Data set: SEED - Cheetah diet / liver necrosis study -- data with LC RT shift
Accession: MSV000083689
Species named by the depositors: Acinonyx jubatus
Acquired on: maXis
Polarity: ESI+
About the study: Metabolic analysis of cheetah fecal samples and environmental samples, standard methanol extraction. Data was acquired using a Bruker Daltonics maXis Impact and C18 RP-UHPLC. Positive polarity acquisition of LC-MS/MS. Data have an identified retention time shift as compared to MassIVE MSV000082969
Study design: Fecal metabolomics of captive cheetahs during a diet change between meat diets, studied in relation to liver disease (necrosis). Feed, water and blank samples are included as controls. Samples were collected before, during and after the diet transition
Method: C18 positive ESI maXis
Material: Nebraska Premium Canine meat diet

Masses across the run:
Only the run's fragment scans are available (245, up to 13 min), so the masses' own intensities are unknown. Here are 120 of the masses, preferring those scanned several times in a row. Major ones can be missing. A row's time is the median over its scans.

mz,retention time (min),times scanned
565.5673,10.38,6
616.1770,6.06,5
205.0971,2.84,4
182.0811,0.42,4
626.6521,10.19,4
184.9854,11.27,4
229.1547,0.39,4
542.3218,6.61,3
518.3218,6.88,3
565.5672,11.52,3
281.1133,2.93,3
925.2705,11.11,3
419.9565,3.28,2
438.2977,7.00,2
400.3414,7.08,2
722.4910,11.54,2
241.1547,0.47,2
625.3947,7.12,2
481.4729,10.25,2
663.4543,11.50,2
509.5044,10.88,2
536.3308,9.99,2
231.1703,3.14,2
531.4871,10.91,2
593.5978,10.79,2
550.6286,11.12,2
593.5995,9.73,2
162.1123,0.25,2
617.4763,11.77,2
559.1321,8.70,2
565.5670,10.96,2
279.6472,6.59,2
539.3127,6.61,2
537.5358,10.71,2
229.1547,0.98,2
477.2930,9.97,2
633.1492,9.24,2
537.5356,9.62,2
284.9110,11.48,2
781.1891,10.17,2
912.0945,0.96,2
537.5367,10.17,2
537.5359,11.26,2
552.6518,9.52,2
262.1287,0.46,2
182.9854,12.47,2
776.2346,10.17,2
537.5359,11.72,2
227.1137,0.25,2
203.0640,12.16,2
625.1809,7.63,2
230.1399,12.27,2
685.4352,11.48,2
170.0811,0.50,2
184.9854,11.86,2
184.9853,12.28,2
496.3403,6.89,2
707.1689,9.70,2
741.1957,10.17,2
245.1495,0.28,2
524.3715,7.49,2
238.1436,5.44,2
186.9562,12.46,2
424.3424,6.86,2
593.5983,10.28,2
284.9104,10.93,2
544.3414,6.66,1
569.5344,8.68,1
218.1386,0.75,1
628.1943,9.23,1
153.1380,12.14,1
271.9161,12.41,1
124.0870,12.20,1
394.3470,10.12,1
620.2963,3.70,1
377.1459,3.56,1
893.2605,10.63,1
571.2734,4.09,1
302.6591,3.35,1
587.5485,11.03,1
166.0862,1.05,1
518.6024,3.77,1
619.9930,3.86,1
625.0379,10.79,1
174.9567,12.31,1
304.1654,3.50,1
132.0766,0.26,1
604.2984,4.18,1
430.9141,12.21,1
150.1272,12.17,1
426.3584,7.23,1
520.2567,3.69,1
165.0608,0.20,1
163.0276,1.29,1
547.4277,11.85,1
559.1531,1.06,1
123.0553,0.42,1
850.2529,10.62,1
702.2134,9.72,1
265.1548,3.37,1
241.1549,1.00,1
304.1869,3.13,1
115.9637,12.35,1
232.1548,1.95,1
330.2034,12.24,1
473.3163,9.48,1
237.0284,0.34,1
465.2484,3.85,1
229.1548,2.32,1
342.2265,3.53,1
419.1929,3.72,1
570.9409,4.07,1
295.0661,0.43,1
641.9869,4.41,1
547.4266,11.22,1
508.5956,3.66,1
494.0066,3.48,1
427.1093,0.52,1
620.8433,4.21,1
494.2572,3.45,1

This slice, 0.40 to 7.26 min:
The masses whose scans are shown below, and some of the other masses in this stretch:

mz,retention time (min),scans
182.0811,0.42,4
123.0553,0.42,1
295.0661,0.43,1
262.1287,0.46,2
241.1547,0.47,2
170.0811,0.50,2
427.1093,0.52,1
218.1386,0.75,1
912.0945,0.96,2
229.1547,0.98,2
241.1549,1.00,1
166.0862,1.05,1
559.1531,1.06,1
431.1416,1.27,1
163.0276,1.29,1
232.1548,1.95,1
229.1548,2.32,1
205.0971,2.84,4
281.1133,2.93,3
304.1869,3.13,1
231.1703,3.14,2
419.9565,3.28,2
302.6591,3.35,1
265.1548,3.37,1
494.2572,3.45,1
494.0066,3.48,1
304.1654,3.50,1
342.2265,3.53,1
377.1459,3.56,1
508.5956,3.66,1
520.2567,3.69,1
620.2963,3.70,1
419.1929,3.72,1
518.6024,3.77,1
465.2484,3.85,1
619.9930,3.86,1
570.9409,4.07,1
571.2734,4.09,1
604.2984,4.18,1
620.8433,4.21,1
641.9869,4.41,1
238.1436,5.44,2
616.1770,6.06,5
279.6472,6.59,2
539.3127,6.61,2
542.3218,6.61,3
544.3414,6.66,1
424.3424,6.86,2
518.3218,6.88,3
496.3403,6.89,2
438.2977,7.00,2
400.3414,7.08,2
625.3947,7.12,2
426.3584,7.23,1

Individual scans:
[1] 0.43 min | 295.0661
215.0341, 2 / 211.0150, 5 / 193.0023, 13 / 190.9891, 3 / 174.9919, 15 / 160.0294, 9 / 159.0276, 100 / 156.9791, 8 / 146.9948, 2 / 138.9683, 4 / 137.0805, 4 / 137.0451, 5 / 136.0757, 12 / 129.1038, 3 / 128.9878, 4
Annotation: [2M+Na]+ of C5H4N4O, probably Hypoxanthine, Oc1ncnc2nc[nH]c12. This ion alone may not settle the call. (p = 0.71).
Assigned peaks:
- 137.0451 C5H5N4O+
- 159.0276 C5H4N4NaO+

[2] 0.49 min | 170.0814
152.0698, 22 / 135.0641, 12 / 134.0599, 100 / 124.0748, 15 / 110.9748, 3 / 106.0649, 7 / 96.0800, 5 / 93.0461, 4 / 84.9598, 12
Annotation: Putatively pyridoxine (C8H11NO3, [M+H]+): Oc1c(C)ncc(CO)c1CO.
Assigned peaks:
- 96.0800 C6H10N+ loss of C2H2O3
- 106.0649 C7H8N+ loss of CH2O2 + H2O
- 124.0748 C7H10NO+ loss of CH2O2
- 134.0599 C8H8NO+ loss of 2 H2O
- 152.0698 C8H10NO2+ loss of H2O

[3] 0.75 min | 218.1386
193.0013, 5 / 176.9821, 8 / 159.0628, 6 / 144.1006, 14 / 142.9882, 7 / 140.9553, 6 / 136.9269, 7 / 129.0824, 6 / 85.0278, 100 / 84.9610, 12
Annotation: The ion is C10H20NO4+. (p = 1.00).
Assigned peaks:
- 85.0278 C4H5O2+

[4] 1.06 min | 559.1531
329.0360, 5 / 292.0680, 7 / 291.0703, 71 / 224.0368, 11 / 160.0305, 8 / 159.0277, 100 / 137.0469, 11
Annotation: The ion is C20H24N8NaO10+. (p = 0.99). Likely class: Purine nucleosides.
Assigned peaks:
- 137.0469 C7H7NO2+•
- 159.0277 C5H4N4NaO+

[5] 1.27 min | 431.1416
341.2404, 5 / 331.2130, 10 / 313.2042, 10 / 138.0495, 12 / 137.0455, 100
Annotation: No formula scored well. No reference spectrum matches.

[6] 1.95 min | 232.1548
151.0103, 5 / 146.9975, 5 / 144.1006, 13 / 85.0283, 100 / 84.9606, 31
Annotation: The ion is C11H22NO4+. (p = 1.00).
Assigned peaks:
- 85.0283 C4H5O2+

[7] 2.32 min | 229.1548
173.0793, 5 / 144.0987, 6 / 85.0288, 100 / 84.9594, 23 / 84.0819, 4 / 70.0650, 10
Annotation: The ion is C11H21N2O3+. (p = 0.98).
Assigned peaks:
- 70.0650 C4H8N+
- 85.0288 C4H5O2+

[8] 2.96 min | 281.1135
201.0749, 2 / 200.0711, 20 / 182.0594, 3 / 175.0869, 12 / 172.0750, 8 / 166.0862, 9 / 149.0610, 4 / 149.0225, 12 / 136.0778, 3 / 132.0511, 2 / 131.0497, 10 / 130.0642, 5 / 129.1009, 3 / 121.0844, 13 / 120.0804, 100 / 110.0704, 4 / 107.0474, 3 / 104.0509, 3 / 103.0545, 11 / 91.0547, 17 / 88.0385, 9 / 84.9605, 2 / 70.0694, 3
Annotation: [M+H]+ of C13H16N2O5. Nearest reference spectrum Asp-Phe, NC(CC(=O)O)C(O)=NC(Cc1ccccc1)C(=O)O; the fit is partial, so an isomer is as likely. Compound class: Organic acids and derivatives / Carboxylic acids and derivatives.
Assigned peaks:
- 88.0385 C3H6NO2+
- 91.0547 C7H7+
- 103.0545 C8H7+
- 120.0804 C8H10N+
- 130.0642 C9H8N+
- 131.0497 C9H7O+
- 166.0862 C9H12NO2+
- 172.0750 C11H10NO+
- 175.0869 C10H11N2O+
- 182.0594 C12H8NO+
- 200.0711 C12H10NO2+

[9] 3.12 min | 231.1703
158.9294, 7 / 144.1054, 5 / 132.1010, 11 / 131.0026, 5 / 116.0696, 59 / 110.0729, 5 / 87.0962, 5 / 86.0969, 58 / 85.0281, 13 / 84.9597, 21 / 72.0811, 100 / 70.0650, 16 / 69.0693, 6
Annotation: Likely formula C11H22N2O3 ([M+H]+, ion C11H23N2O3+). (p = 0.96). Likely class: Carboxylic acids and derivatives.
Assigned peaks:
- 69.0693 C5H9+
- 70.0650 C4H8N+
- 72.0811 C4H10N+
- 85.0281 C4H5O2+
- 86.0969 C5H12N+
- 132.1010 C6H14NO2+ loss of C5H9NO

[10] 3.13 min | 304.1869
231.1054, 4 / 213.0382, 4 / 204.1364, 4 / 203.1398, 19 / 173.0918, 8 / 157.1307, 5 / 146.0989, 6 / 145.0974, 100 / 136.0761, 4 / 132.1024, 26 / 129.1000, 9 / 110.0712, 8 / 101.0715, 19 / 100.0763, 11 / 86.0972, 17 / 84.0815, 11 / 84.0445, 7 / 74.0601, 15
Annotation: Likely formula C13H25N3O5 ([M+H]+, ion C13H26N3O5+). (p = 0.89).
Assigned peaks:
- 74.0601 C3H8NO+
- 84.0445 C4H6NO+
- 84.0815 C5H10N+
- 86.0972 C5H12N+
- 100.0763 C5H10NO+
- 101.0715 C4H9N2O+
- 110.0712 C5H8N3+
- 132.1024 C6H14NO2+
- 145.0974 C6H13N2O2+
- 173.0918 C7H13N2O3+
- 203.1398 C9H19N2O3+
Possible structures for C13H25N3O5 [M+H]+ (probability):
- Thr-Ala-Leu, CC(C)CC(NC(=O)C(C)NC(=O)C(N)C(C)O)C(=O)O 0.10
- Thr-Ala-Ile, CCC(C)C(NC(=O)C(C)NC(=O)C(N)C(C)O)C(=O)O 0.10
- none of these 0.80

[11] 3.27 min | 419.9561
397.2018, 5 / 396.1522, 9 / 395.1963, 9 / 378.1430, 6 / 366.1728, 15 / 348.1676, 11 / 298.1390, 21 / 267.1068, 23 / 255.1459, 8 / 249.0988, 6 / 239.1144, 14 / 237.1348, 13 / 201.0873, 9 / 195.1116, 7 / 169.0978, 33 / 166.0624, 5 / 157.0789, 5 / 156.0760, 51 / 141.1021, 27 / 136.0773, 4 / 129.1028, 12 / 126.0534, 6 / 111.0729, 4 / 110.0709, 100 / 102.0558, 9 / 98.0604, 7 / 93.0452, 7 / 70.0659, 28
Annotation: By mass alone: 156.0760 C6H10N3O2+, 141.1021 C7H13N2O+, 129.1028 C6H13N2O+, 110.0709 C5H8N3+, 98.0604 C5H8NO+, 93.0452 C5H5N2+, 70.0659 C4H8N+. Often a marker: 110.0709 (histidine immonium), 70.0659 (proline immonium); isomers are possible. No formula scored well. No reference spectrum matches.

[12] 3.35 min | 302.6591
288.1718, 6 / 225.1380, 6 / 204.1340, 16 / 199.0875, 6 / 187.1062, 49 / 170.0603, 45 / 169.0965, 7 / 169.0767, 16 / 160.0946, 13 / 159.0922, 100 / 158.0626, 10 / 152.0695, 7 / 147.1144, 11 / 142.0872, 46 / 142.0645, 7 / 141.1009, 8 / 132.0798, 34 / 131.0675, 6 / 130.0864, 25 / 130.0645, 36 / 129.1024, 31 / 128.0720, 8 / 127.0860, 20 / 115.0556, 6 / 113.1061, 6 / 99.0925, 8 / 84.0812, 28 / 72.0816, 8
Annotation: By mass alone: 84.0812 C5H10N+. Often a marker: 84.0812 (lysine or pipecolate immonium); isomers are possible. No formula scored well. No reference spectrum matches.

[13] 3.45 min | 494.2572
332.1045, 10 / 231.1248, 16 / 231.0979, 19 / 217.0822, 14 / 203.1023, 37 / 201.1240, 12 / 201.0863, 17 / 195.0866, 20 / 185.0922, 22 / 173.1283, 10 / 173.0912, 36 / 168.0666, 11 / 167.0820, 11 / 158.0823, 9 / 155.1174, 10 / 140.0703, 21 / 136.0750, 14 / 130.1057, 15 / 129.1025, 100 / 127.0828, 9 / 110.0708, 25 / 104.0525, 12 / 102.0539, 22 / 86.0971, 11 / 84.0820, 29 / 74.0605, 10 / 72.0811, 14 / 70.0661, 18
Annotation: By mass alone: 173.0912 C7H13N2O3+, 129.1025 C6H13N2O+, 110.0708 C5H8N3+, 86.0971 C5H12N+, 74.0605 C3H8NO+, 72.0811 C4H10N+. Often a marker: 110.0708 (histidine immonium); isomers are possible. No formula scored well. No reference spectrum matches.

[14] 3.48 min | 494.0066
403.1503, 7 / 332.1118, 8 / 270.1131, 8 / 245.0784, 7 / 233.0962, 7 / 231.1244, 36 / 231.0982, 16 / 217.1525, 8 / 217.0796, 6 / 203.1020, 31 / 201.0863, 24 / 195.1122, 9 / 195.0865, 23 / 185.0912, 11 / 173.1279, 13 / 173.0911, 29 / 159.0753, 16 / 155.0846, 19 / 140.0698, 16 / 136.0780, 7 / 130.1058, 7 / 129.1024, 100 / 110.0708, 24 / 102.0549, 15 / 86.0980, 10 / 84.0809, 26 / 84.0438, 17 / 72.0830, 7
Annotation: By mass alone: 129.1024 C6H13N2O+, 110.0708 C5H8N3+, 102.0549 C4H8NO2+, 84.0809 C5H10N+, 84.0438 C4H6NO+. Often a marker: 110.0708 (histidine immonium), 84.0809 (lysine or pipecolate immonium), 84.0438 (glutamate or glutamine fragment); isomers are possible. No formula scored well. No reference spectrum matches.

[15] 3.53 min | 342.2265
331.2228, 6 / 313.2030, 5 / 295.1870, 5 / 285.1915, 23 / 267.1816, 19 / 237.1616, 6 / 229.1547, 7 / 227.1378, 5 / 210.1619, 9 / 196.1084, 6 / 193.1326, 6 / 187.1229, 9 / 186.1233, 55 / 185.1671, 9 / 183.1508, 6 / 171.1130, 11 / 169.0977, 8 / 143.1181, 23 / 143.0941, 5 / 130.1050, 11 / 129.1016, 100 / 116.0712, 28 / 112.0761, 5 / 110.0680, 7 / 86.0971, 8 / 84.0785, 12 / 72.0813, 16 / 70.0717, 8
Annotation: By mass alone: 143.1181 C7H15N2O+, 116.0712 C5H10NO2+, 86.0971 C5H12N+, 72.0813 C4H10N+. No formula scored well. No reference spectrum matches.

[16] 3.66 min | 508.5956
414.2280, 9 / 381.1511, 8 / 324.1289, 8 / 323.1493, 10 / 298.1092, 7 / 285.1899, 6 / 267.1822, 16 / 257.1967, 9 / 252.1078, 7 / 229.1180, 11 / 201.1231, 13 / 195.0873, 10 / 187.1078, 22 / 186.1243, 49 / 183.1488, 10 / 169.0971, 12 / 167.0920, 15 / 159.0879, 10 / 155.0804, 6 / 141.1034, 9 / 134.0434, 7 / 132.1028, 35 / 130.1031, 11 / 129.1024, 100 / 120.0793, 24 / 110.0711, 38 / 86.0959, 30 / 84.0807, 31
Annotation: By mass alone: 169.0971 C8H13N2O2+, 129.1024 C6H13N2O+, 110.0711 C5H8N3+, 86.0959 C5H12N+, 84.0807 C5H10N+. Often a marker: 110.0711 (histidine immonium), 86.0959 (leucine or isoleucine immonium), 84.0807 (lysine or pipecolate immonium); isomers are possible. No formula scored well. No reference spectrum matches.

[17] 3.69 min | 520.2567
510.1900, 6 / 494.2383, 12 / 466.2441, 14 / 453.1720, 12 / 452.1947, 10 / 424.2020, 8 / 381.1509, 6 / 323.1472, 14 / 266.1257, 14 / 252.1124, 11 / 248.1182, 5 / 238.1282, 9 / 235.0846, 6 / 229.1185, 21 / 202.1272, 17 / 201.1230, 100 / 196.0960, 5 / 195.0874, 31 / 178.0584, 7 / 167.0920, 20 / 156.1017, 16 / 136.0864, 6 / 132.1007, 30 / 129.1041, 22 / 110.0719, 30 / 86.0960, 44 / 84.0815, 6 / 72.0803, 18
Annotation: Mass differences fit C5H8 to 452.1947. By mass alone: 156.1017 C8H14NO2+, 136.0864 C7H10N3+, 86.0960 C5H12N+, 84.0815 C5H10N+, 72.0803 C4H10N+. Often a marker: 86.0960 (leucine or isoleucine immonium); isomers are possible. No formula scored well. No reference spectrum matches.

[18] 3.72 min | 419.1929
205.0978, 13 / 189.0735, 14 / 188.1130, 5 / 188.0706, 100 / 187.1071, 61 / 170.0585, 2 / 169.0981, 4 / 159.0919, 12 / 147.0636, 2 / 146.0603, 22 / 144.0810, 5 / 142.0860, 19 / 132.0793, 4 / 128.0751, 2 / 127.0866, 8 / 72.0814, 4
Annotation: Likely CC(C)C(NC(=O)C(N)CC(=O)O)C(=O)NC(Cc1c[nH]c2ccccc12)C(=O)O or a close isomer (C20H26N4O6, [M+H]+). (p = 0.77). Likely class: Polypeptides.
Assigned peaks:
- 72.0814 C4H10N+
- 127.0866 C6H11N2O+
- 142.0860 C7H12NO2+
- 144.0810 C10H10N+
- 146.0603 C9H8NO+
- 159.0919 C10H11N2+
- 187.1071 C8H15N2O3+
- 188.0706 C11H10NO2+
- 205.0978 C11H13N2O2+

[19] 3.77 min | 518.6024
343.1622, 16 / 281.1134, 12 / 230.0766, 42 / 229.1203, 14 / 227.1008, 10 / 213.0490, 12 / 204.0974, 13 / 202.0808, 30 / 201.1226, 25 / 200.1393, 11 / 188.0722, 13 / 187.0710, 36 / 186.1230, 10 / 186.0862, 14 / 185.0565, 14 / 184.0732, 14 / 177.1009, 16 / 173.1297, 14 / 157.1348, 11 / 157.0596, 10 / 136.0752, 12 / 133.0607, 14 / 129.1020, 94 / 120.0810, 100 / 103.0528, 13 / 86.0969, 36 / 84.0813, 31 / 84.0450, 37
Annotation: By mass alone: 120.0810 C8H10N+, 86.0969 C5H12N+, 84.0813 C5H10N+, 84.0450 C4H6NO+. Often a marker: 120.0810 (phenylalanine immonium), 84.0813 (lysine or pipecolate immonium), 84.0450 (glutamate or glutamine fragment); isomers are possible. No formula scored well. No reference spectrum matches.

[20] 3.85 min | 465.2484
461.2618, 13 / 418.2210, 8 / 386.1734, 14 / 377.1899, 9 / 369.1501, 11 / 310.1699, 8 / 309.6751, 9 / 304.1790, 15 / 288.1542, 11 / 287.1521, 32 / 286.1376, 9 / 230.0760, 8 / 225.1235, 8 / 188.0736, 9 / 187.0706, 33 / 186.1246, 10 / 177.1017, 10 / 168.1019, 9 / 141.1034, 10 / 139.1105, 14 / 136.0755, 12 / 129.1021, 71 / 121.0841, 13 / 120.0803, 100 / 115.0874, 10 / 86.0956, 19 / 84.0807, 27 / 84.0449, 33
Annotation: By mass alone: 136.0755 C8H10NO+, 129.1021 C6H13N2O+, 120.0803 C8H10N+, 86.0956 C5H12N+, 84.0807 C5H10N+, 84.0449 C4H6NO+. Often a marker: 120.0803 (phenylalanine immonium), 86.0956 (leucine or isoleucine immonium), 84.0807 (lysine or pipecolate immonium); isomers are possible. No formula scored well. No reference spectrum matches.

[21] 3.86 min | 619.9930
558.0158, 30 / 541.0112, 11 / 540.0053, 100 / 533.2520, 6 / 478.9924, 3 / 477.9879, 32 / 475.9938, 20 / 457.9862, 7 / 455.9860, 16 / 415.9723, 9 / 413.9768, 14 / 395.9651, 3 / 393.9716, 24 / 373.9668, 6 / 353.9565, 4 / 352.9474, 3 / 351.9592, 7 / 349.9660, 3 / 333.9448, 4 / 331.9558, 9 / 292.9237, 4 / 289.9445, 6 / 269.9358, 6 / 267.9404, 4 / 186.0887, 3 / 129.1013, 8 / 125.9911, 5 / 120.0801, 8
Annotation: Likely inorganic or metal-containing ion. (p = 0.80)

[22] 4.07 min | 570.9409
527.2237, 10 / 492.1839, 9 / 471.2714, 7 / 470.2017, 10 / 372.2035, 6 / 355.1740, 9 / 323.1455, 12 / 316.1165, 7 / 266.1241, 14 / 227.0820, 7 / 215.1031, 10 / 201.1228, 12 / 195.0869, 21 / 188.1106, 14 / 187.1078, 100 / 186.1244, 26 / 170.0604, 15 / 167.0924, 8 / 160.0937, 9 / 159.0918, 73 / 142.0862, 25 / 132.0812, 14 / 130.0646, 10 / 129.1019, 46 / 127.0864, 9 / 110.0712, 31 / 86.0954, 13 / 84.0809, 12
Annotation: By mass alone: 159.0918 C10H11N2+, 142.0862 C7H12NO2+, 132.0812 C9H10N+, 130.0646 C9H8N+, 110.0712 C5H8N3+, 84.0809 C5H10N+. Often a marker: 159.0918 (tryptophan immonium), 110.0712 (histidine immonium); isomers are possible. No formula scored well. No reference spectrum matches.

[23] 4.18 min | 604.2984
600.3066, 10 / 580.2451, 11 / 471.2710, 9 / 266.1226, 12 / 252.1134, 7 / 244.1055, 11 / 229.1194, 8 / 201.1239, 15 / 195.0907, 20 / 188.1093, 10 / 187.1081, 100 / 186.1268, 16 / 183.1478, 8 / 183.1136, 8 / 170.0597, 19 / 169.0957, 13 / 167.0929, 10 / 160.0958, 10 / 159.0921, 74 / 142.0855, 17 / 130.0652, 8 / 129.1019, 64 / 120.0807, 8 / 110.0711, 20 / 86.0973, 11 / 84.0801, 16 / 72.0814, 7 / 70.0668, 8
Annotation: By mass alone: 159.0921 C10H11N2+, 130.0652 C9H8N+, 120.0807 C8H10N+, 110.0711 C5H8N3+, 84.0801 C5H10N+, 72.0814 C4H10N+. Often a marker: 159.0921 (tryptophan immonium), 110.0711 (histidine immonium), 84.0801 (lysine or pipecolate immonium); isomers are possible. No formula scored well. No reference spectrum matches.

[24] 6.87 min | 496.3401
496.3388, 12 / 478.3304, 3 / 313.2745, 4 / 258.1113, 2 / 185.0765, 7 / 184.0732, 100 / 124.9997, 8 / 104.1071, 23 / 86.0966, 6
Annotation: LPC 16:0, C24H50NO7P, [M+H]+; lysophosphatidylcholine by its class-specific fragments.
Assigned peaks:
- 86.0966 C5H12N+
- 104.1071 C5H14NO+
- 124.9997 C2H6O4P+
- 184.0732 C5H15NO4P+
- 313.2745 C19H37O3+
- 496.3388 C24H51NO7P+ (precursor)

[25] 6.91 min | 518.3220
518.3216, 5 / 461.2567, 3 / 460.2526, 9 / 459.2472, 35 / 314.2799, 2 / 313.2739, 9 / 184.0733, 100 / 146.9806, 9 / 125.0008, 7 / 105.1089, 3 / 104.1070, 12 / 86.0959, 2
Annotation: Elutes with scan 24, and together they fit one molecule, C24H50NO7P, as [M+H]+ there and [M+Na]+ here. So this ion is probably C24H50NNaO7P+.
Assigned peaks:
- 104.1070 C5H14NO+
- 125.0008 C2H6O4P+
- 313.2739 C19H37O3+
- 459.2472 C21H41NaO7P+ loss of C3H9N
- 518.3216 C24H50NNaO7P+ (precursor)

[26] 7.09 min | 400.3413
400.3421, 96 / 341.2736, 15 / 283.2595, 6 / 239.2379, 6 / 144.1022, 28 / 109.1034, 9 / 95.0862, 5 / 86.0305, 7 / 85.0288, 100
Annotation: The ion is C23H46NO4+. (p = 1.00). Likely class: Fatty Acyls.
Assigned peaks:
- 85.0288 C4H5O2+
- 95.0862 C7H11+
- 144.1022 C7H14NO2+
- 239.2379 C16H31O+
- 400.3421 C23H46NO4+ (precursor)

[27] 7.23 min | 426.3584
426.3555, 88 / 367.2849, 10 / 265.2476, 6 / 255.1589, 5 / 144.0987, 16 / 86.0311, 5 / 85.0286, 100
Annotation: The ion is C25H48NO4+. (p = 1.00). Likely class: Fatty Acyls.
Assigned peaks:
- 85.0286 C4H5O2+
- 255.1589 C14H23O4+
- 367.2849 C22H39O4+ loss of C3H9N
- 426.3555 C25H48NO4+ (precursor)

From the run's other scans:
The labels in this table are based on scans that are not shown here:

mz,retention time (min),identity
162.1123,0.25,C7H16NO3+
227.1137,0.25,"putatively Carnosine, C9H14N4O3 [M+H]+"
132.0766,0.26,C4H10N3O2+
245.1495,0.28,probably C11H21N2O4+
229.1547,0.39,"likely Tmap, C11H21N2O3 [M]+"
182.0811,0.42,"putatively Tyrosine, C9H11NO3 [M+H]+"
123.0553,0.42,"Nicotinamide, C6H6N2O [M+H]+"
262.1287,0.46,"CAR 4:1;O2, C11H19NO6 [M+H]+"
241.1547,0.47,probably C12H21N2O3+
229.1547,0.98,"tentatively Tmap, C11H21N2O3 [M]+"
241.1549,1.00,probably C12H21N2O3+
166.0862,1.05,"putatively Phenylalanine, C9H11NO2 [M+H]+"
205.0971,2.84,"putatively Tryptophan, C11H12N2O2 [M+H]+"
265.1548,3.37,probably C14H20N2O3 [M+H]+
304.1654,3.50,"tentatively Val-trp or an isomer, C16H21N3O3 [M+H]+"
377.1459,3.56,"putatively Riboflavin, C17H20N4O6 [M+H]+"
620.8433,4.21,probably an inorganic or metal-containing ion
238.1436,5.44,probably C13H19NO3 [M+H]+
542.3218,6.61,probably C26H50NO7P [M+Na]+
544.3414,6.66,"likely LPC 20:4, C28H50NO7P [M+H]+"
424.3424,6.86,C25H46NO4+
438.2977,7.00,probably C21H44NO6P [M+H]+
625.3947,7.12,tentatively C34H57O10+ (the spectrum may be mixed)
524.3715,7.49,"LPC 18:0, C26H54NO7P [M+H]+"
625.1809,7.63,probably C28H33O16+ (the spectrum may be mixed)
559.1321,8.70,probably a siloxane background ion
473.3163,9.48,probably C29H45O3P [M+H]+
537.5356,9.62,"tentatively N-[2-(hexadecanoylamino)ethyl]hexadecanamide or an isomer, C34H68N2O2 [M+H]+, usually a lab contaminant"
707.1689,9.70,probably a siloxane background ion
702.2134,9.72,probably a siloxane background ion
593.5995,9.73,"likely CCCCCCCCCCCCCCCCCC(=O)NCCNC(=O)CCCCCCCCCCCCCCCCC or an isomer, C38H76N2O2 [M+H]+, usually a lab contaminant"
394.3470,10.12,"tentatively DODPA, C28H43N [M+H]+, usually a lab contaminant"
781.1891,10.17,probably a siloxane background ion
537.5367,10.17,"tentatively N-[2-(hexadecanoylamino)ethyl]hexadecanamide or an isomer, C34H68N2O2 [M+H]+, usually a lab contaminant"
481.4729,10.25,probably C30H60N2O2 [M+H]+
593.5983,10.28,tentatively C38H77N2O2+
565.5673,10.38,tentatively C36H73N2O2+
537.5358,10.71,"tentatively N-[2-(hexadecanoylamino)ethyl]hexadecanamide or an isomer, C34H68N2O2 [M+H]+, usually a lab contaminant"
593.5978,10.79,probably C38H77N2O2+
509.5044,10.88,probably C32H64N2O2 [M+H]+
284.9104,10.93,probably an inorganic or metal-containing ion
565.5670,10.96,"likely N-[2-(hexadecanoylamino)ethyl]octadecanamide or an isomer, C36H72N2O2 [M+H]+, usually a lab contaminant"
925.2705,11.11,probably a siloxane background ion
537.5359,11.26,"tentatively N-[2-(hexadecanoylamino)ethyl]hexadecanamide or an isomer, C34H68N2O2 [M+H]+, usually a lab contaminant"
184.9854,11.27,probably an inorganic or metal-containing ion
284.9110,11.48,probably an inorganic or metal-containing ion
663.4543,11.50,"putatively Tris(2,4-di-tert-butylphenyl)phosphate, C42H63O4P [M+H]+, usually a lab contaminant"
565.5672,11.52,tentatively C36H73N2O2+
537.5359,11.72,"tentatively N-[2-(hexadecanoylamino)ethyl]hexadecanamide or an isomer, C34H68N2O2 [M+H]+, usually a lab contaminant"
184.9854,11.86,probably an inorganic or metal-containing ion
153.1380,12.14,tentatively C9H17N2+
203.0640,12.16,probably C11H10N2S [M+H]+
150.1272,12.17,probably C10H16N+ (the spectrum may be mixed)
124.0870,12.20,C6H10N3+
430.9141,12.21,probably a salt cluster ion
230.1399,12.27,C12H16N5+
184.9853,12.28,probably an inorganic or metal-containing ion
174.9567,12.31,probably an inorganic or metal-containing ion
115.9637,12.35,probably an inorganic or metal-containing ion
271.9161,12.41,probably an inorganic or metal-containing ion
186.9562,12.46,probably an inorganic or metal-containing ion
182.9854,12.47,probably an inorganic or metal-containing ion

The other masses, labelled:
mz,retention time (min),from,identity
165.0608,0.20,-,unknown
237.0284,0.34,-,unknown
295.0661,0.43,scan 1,"likely Hypoxanthine, C5H4N4O [2M+Na]+"
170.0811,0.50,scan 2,"putatively pyridoxine, C8H11NO3 [M+H]+"
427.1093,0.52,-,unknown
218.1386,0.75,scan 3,C10H20NO4+
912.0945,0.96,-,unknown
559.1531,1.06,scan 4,C20H24N8NaO10+
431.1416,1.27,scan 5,unknown
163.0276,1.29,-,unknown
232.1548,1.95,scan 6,C11H22NO4+
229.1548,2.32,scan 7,C11H21N2O3+
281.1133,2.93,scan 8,"tentatively Asp-Phe or an isomer, C13H16N2O5 [M+H]+"
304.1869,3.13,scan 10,probably C13H25N3O5 [M+H]+
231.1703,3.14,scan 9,probably C11H22N2O3 [M+H]+
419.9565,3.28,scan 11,unknown
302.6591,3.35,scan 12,unknown
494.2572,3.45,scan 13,unknown
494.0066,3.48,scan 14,unknown
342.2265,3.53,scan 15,unknown
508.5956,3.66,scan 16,unknown
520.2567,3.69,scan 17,unknown
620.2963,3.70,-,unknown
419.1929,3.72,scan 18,"likely CC(C)C(NC(=O)C(N)CC(=O)O)C(=O)NC(Cc1c[nH]c2ccccc12)C(=O)O or an isomer, C20H26N4O6 [M+H]+"
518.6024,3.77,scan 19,unknown
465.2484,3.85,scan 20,unknown
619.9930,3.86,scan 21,probably an inorganic or metal-containing ion
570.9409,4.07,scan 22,unknown
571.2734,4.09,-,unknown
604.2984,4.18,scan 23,unknown
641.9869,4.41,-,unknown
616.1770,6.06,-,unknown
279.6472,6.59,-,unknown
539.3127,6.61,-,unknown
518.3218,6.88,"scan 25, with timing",probably [M+Na]+ of the molecule that gives 496.3403 (LPC 16:0)
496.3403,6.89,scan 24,"LPC 16:0, C24H50NO7P [M+H]+"
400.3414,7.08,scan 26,C23H46NO4+
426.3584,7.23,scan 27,C25H48NO4+
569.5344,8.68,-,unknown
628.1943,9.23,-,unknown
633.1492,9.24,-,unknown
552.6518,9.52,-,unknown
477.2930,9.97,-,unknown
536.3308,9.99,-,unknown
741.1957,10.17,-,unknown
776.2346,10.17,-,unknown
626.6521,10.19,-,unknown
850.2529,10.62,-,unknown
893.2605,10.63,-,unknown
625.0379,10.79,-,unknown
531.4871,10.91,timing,probably [M+Na]+ of the molecule that gives 509.5044 (C32H64N2O2)
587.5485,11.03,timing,"probably [M+Na]+ of the molecule that gives 565.5670 (likely N-[2-(hexadecanoylamino)ethyl]octadecanamide or an isomer), usually a lab contaminant"
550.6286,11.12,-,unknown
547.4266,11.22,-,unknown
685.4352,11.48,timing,"probably [M+Na]+ of the molecule that gives 663.4543 (putatively Tris(2,4-di-tert-butylphenyl)phosphate), usually a lab contaminant"
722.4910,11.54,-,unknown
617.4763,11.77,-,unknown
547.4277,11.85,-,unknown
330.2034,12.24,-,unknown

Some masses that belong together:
- At 6.89 min, 2 masses probably come from one molecule, LPC 16:0 (C24H50NO7P): 496.3403 [M+H]+ and 518.3218 [M+Na]+.
- At 10.88 min, 2 masses probably come from one molecule, C32H64N2O2: 509.5044 [M+H]+ and 531.4871 [M+Na]+.
- At 10.96 min, 2 masses probably come from one molecule, likely N-[2-(hexadecanoylamino)ethyl]octadecanamide or an isomer (C36H72N2O2), usually a lab contaminant: 565.5670 [M+H]+ and 587.5485 [M+Na]+.
- At 11.50 min, 2 masses probably come from one molecule, putatively Tris(2,4-di-tert-butylphenyl)phosphate (C42H63O4P), usually a lab contaminant: 663.4543 [M+H]+ and 685.4352 [M+Na]+.